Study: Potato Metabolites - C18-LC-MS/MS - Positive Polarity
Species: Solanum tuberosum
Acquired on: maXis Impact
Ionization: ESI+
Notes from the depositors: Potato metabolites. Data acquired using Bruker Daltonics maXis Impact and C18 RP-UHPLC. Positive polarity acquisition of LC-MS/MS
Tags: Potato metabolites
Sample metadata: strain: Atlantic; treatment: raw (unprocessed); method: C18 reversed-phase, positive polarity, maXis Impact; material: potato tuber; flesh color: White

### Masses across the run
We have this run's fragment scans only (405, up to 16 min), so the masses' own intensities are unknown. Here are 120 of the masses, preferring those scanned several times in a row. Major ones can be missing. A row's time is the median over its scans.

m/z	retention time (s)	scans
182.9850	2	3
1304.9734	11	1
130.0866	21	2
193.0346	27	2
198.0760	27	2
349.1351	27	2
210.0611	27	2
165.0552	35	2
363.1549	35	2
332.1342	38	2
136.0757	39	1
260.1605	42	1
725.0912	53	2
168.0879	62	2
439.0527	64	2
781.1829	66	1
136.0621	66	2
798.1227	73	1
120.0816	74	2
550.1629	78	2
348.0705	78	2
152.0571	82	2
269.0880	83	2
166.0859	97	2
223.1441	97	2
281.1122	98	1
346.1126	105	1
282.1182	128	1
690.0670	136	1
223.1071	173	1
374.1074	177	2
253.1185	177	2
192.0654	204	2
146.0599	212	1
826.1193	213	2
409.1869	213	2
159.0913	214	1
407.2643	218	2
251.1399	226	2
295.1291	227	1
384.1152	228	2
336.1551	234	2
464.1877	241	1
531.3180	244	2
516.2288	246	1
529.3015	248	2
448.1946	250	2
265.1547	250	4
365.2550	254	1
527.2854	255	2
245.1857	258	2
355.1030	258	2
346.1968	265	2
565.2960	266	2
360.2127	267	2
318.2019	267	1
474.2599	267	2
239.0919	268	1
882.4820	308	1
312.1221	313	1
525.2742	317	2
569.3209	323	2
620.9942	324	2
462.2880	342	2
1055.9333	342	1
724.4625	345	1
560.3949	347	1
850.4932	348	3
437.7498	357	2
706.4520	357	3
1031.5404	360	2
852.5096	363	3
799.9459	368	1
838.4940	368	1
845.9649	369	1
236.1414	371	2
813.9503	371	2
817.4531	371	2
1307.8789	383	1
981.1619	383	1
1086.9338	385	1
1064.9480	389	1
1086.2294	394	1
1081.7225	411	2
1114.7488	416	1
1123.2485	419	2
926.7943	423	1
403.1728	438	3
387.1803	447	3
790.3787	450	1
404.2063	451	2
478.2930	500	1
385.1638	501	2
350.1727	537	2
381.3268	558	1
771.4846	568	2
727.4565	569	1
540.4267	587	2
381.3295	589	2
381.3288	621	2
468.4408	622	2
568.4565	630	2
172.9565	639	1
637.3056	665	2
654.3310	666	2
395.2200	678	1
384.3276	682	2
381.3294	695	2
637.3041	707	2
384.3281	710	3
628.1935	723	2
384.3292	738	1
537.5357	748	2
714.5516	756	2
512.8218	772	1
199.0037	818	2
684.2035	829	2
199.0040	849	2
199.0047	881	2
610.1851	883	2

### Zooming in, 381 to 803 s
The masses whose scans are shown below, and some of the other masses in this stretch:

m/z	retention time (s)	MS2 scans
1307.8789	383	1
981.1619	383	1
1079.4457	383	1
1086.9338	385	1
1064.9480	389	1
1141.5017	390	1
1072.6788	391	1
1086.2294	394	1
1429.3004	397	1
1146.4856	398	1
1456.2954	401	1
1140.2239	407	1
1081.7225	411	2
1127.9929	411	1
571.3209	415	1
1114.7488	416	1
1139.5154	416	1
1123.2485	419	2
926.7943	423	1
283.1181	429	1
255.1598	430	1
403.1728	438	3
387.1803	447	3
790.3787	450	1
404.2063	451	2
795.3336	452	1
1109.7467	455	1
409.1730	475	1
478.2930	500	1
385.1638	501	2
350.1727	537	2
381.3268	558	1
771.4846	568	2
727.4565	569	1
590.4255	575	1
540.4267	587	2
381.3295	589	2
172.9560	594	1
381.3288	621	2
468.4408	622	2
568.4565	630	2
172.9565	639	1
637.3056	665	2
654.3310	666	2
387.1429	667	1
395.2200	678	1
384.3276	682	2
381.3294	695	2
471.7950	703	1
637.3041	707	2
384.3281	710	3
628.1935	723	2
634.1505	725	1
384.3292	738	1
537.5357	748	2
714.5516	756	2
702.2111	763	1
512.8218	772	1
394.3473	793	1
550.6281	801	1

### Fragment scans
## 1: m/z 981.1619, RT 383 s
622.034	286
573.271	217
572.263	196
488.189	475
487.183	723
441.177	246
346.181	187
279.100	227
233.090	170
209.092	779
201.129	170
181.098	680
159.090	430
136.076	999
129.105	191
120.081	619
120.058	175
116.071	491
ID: Fragments with one fitting formula: 120.081 C8H10N+, 116.071 C5H10NO2+. Possible markers: 120.081 (phenylalanine immonium).

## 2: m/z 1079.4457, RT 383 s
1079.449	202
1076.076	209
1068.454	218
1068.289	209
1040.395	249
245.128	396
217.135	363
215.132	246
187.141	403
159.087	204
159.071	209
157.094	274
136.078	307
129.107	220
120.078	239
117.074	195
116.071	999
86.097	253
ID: Fragments with one fitting formula: 116.071 C5H10NO2+, 86.097 C5H12N+. Possible markers: 86.097 (leucine or isoleucine immonium).

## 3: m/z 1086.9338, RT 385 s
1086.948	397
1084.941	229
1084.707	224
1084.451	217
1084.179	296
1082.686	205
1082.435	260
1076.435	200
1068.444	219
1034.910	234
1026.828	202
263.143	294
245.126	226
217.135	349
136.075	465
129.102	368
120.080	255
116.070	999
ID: Fragments with one fitting formula: 116.070 C5H10NO2+.

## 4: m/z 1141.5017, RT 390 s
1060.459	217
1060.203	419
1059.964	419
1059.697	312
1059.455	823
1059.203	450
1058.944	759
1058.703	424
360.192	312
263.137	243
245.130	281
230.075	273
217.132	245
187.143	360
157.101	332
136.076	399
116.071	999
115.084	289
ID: Fragments with one fitting formula: 136.076 C8H10NO+, 116.071 C5H10NO2+. Possible markers: 136.076 (tyrosine immonium).

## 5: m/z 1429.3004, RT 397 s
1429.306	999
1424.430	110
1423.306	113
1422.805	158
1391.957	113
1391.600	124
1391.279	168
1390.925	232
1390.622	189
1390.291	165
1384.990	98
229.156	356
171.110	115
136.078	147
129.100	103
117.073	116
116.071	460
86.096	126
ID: Fragments with one fitting formula: 116.071 C5H10NO2+, 86.096 C5H12N+. Possible markers: 86.096 (leucine or isoleucine immonium).

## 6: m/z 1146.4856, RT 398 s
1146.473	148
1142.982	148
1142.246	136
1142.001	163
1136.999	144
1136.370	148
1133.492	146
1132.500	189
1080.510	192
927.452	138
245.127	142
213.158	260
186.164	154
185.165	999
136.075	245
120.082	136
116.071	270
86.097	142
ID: Fragments with one fitting formula: 120.082 C8H10N+, 116.071 C5H10NO2+, 86.097 C5H12N+.

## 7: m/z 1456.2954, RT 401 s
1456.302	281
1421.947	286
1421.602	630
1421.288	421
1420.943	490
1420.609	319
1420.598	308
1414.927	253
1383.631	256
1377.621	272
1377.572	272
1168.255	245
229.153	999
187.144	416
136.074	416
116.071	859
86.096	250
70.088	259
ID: Fragments with one fitting formula: 116.071 C5H10NO2+, 86.096 C5H12N+. Possible markers: 86.096 (leucine or isoleucine immonium).

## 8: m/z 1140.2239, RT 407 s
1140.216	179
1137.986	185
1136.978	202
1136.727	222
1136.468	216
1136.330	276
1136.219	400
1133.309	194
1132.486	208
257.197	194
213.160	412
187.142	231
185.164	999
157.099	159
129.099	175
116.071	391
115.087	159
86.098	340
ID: Fragments with one fitting formula: 116.071 C5H10NO2+, 115.087 C5H11N2O+.

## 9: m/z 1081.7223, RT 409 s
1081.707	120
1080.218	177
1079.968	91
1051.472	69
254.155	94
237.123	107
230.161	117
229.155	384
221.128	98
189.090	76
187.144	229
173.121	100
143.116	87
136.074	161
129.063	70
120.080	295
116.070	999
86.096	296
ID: Fragments with one fitting formula: 116.070 C5H10NO2+, 86.096 C5H12N+. Possible markers: 86.096 (leucine or isoleucine immonium).

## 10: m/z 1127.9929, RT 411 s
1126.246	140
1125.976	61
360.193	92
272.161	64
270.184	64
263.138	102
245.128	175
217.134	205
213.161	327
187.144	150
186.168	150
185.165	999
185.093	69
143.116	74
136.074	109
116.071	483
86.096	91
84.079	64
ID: Fragments with one fitting formula: 116.071 C5H10NO2+, 86.096 C5H12N+.

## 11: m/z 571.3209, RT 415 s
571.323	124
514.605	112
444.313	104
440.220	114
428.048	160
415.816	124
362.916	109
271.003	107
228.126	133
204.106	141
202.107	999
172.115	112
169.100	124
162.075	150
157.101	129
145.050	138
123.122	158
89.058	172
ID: Fragments with one fitting formula: 157.101 C12H13+.

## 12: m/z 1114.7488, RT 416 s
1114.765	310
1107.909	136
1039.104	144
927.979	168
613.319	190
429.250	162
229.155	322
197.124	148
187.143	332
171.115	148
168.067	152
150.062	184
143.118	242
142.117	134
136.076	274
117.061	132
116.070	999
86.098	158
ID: Fragments with one fitting formula: 116.070 C5H10NO2+, 86.098 C5H12N+. Possible markers: 86.098 (leucine or isoleucine immonium).

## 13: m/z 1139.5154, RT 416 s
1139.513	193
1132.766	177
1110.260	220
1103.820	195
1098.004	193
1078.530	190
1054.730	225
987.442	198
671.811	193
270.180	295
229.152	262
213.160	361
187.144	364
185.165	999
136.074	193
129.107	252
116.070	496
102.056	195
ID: Fragments with one fitting formula: 116.070 C5H10NO2+, 102.056 C4H8NO2+.

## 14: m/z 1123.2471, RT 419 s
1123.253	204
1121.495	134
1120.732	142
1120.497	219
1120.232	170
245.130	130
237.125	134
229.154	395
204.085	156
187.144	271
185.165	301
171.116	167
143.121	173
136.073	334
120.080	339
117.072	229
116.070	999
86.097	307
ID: Fragments with one fitting formula: 116.070 C5H10NO2+, 86.097 C5H12N+. Possible markers: 86.097 (leucine or isoleucine immonium).

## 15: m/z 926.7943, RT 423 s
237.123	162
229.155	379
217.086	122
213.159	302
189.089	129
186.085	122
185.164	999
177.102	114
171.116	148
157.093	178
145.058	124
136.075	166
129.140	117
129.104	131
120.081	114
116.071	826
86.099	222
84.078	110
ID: Fragments with one fitting formula: 120.081 C8H10N+, 116.071 C5H10NO2+.

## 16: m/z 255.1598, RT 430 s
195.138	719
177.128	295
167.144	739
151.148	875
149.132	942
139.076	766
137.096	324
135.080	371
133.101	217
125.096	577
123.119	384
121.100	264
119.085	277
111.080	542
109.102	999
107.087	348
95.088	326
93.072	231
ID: Ion formula C14H23O4+; adduct and structure open. Confidence 1.00.
Peak formulas, by exact mass: m/z 107.087 C8H11+ | m/z 109.102 C8H13+ | m/z 111.080 C7H11O+ | m/z 119.085 C9H11+ | m/z 125.096 C8H13O+ | m/z 133.101 C10H13+ | m/z 135.080 C9H11O+ | m/z 137.096 C9H13O+ | m/z 139.076 C8H11O2+ | m/z 149.132 C11H17+ | m/z 151.148 C11H19+ | m/z 167.144 C11H19O+ (loss of C3H4O3) | m/z 177.128 C12H17O+ (loss of C2H6O3) | m/z 195.138 C12H19O2+ (loss of C2H4O2)

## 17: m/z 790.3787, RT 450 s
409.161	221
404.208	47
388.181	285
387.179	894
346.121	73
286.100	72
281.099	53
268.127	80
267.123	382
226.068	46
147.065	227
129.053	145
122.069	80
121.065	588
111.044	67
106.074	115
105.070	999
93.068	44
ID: Tentative composition C44H56NO12+. Another ion of the same compound would help confirm this. Confidence 0.80.
Peak formulas, by exact mass: m/z 105.070 C8H9+ | m/z 111.044 C6H7O2+ | m/z 121.065 C8H9O+ | m/z 147.065 C6H11O4+ | m/z 267.123 C14H19O5+ | m/z 346.121 C25H16NO+ | m/z 387.179 C22H27O6+ | m/z 404.208 C22H30NO6+ | m/z 409.161 C31H21O+

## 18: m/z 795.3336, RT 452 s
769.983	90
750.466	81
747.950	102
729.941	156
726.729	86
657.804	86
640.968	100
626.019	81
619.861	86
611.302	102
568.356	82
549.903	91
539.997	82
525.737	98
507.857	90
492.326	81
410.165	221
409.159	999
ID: C44H52NaO12+; most likely C22H26O6 as [2M+Na]+. No structure assigned. Another ion of the same compound would help confirm this. Confidence 0.91.

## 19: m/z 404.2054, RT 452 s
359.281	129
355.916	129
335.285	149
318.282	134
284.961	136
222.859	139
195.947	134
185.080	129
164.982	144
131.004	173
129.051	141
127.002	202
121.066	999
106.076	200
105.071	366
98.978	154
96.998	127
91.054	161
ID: Elutes with scan 18, and the two masses fit one molecule, C22H26O6, as [2M+Na]+ there and [M+NH4]+ here. So this ion is probably C22H30NO6+.

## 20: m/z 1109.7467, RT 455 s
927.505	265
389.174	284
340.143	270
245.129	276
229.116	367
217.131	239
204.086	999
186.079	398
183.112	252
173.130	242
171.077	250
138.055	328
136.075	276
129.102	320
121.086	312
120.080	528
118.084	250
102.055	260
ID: Fragments with one fitting formula: 121.086 C5H13O3+, 102.055 C4H8NO2+.

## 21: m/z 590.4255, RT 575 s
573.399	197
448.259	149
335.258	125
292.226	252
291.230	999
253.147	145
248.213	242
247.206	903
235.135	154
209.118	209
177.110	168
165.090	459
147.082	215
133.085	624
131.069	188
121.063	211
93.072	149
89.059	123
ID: Ion formula C31H60NO9+; adduct and structure open. Confidence 0.98.
Peak formulas, by exact mass: m/z 131.069 C6H11O3+ | m/z 165.090 C10H13O2+ | m/z 209.118 C12H17O3+ | m/z 235.135 C14H19O3+ | m/z 247.206 C17H27O+ | m/z 248.213 C17H28O+• | m/z 253.147 C17H19NO+• | m/z 291.230 C19H31O2+ | m/z 292.226 C18H30NO2+ | m/z 573.399 C31H57O9+ (loss of NH3)

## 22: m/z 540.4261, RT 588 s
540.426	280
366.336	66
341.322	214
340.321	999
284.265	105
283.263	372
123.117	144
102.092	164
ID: C31H58NO6+; most likely C31H57NO6 as [M+H]+. No structure assigned. Confidence 0.79. Class: Fatty Acyls.
Peak formulas, by exact mass: m/z 102.092 C5H12NO+ | m/z 123.117 C9H15+ | m/z 283.263 C18H35O2+ | m/z 340.321 C21H42NO2+ | m/z 366.336 C23H44NO2+ | m/z 540.426 C31H58NO6+ precursor
Candidates for C31H57NO6 [M+H]+, with the chance of each: CCCCCCCCCCCCCCCC(=O)OCCN1C(C)(C)CC(OC(=O)CCC(=O)O)CC1(C)C (in silico), p=0.23 | not listed, p=0.77

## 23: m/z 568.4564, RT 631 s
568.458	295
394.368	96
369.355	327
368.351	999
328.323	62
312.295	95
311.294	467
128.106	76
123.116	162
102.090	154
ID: C33H62NO6+; most likely C33H61NO6 as [M+H]+. No structure assigned. A better scan would help confirm this. Confidence 0.78.
Peak formulas, by exact mass: m/z 102.090 C5H12NO+ | m/z 123.116 C9H15+ | m/z 311.294 C20H39O2+ | m/z 328.323 C20H42NO2+ | m/z 368.351 C23H46NO2+ | m/z 394.368 C25H48NO2+ | m/z 568.458 C33H62NO6+ precursor
Candidates for C33H61NO6 [M+H]+, with the chance of each: CCCCCCCCCCCCCCCCCC(=O)OCCN1C(C)(C)CC(OC(=O)CCC(=O)O)CC1(C)C (in silico), p=0.16 | not listed, p=0.84

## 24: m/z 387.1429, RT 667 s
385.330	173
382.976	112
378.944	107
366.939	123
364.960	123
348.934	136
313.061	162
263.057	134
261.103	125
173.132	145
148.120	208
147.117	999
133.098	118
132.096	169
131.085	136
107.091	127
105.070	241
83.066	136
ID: Fragments with one fitting formula: 147.117 C11H15+, 131.085 C10H11+, 105.070 C8H9+.

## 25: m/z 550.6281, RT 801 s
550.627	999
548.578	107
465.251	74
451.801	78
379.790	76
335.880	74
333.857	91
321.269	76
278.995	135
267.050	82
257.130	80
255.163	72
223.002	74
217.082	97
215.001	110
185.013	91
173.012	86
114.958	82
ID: Tentative composition C38H80N+.

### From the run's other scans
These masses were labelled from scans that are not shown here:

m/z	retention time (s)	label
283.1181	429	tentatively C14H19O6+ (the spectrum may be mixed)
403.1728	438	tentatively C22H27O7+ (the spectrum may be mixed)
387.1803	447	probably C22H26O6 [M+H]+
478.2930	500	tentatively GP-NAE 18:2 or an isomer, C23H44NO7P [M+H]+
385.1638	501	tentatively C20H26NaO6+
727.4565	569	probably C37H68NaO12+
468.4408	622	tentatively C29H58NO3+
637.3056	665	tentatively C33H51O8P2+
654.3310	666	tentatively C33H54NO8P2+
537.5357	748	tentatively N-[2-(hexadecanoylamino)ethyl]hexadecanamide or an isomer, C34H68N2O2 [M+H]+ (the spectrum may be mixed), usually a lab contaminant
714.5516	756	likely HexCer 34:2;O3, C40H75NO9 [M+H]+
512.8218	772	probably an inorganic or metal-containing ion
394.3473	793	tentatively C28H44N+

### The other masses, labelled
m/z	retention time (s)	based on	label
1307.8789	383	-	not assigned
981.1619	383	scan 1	not assigned
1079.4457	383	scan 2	not assigned
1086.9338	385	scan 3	not assigned
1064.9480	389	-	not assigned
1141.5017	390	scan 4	not assigned
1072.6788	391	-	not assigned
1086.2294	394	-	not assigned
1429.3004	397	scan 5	not assigned
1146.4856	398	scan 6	not assigned
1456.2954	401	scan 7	not assigned
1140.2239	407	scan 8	not assigned
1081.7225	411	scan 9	not assigned
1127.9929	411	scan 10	not assigned
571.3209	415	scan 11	not assigned
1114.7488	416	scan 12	not assigned
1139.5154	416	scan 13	not assigned
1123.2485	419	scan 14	not assigned
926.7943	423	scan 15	not assigned
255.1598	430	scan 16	C14H23O4+
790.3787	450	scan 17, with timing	probably [2M+NH4]+ of the molecule that gives 387.1803 (C22H26O6)
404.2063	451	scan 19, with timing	probably [M+NH4]+ of the molecule that gives 387.1803 (C22H26O6)
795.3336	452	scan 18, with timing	probably [2M+Na]+ of the molecule that gives 387.1803 (C22H26O6)
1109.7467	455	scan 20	not assigned
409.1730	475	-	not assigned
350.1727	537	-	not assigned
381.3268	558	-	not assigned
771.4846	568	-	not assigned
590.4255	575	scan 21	C31H60NO9+
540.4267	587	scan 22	probably C31H57NO6 [M+H]+
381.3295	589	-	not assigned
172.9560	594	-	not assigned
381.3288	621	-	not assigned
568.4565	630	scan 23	probably C33H61NO6 [M+H]+
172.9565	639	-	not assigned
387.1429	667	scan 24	not assigned
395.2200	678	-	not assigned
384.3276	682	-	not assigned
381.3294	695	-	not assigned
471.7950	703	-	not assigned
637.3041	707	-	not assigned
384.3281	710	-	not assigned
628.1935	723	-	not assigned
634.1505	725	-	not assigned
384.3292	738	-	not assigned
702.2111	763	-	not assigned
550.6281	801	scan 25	tentatively C38H80N+

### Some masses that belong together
- At 447 s, 4 masses probably come from one molecule, C22H26O6: 387.1803 [M+H]+, 404.2063 [M+NH4]+, 795.3336 [2M+Na]+ and 790.3787 [2M+NH4]+.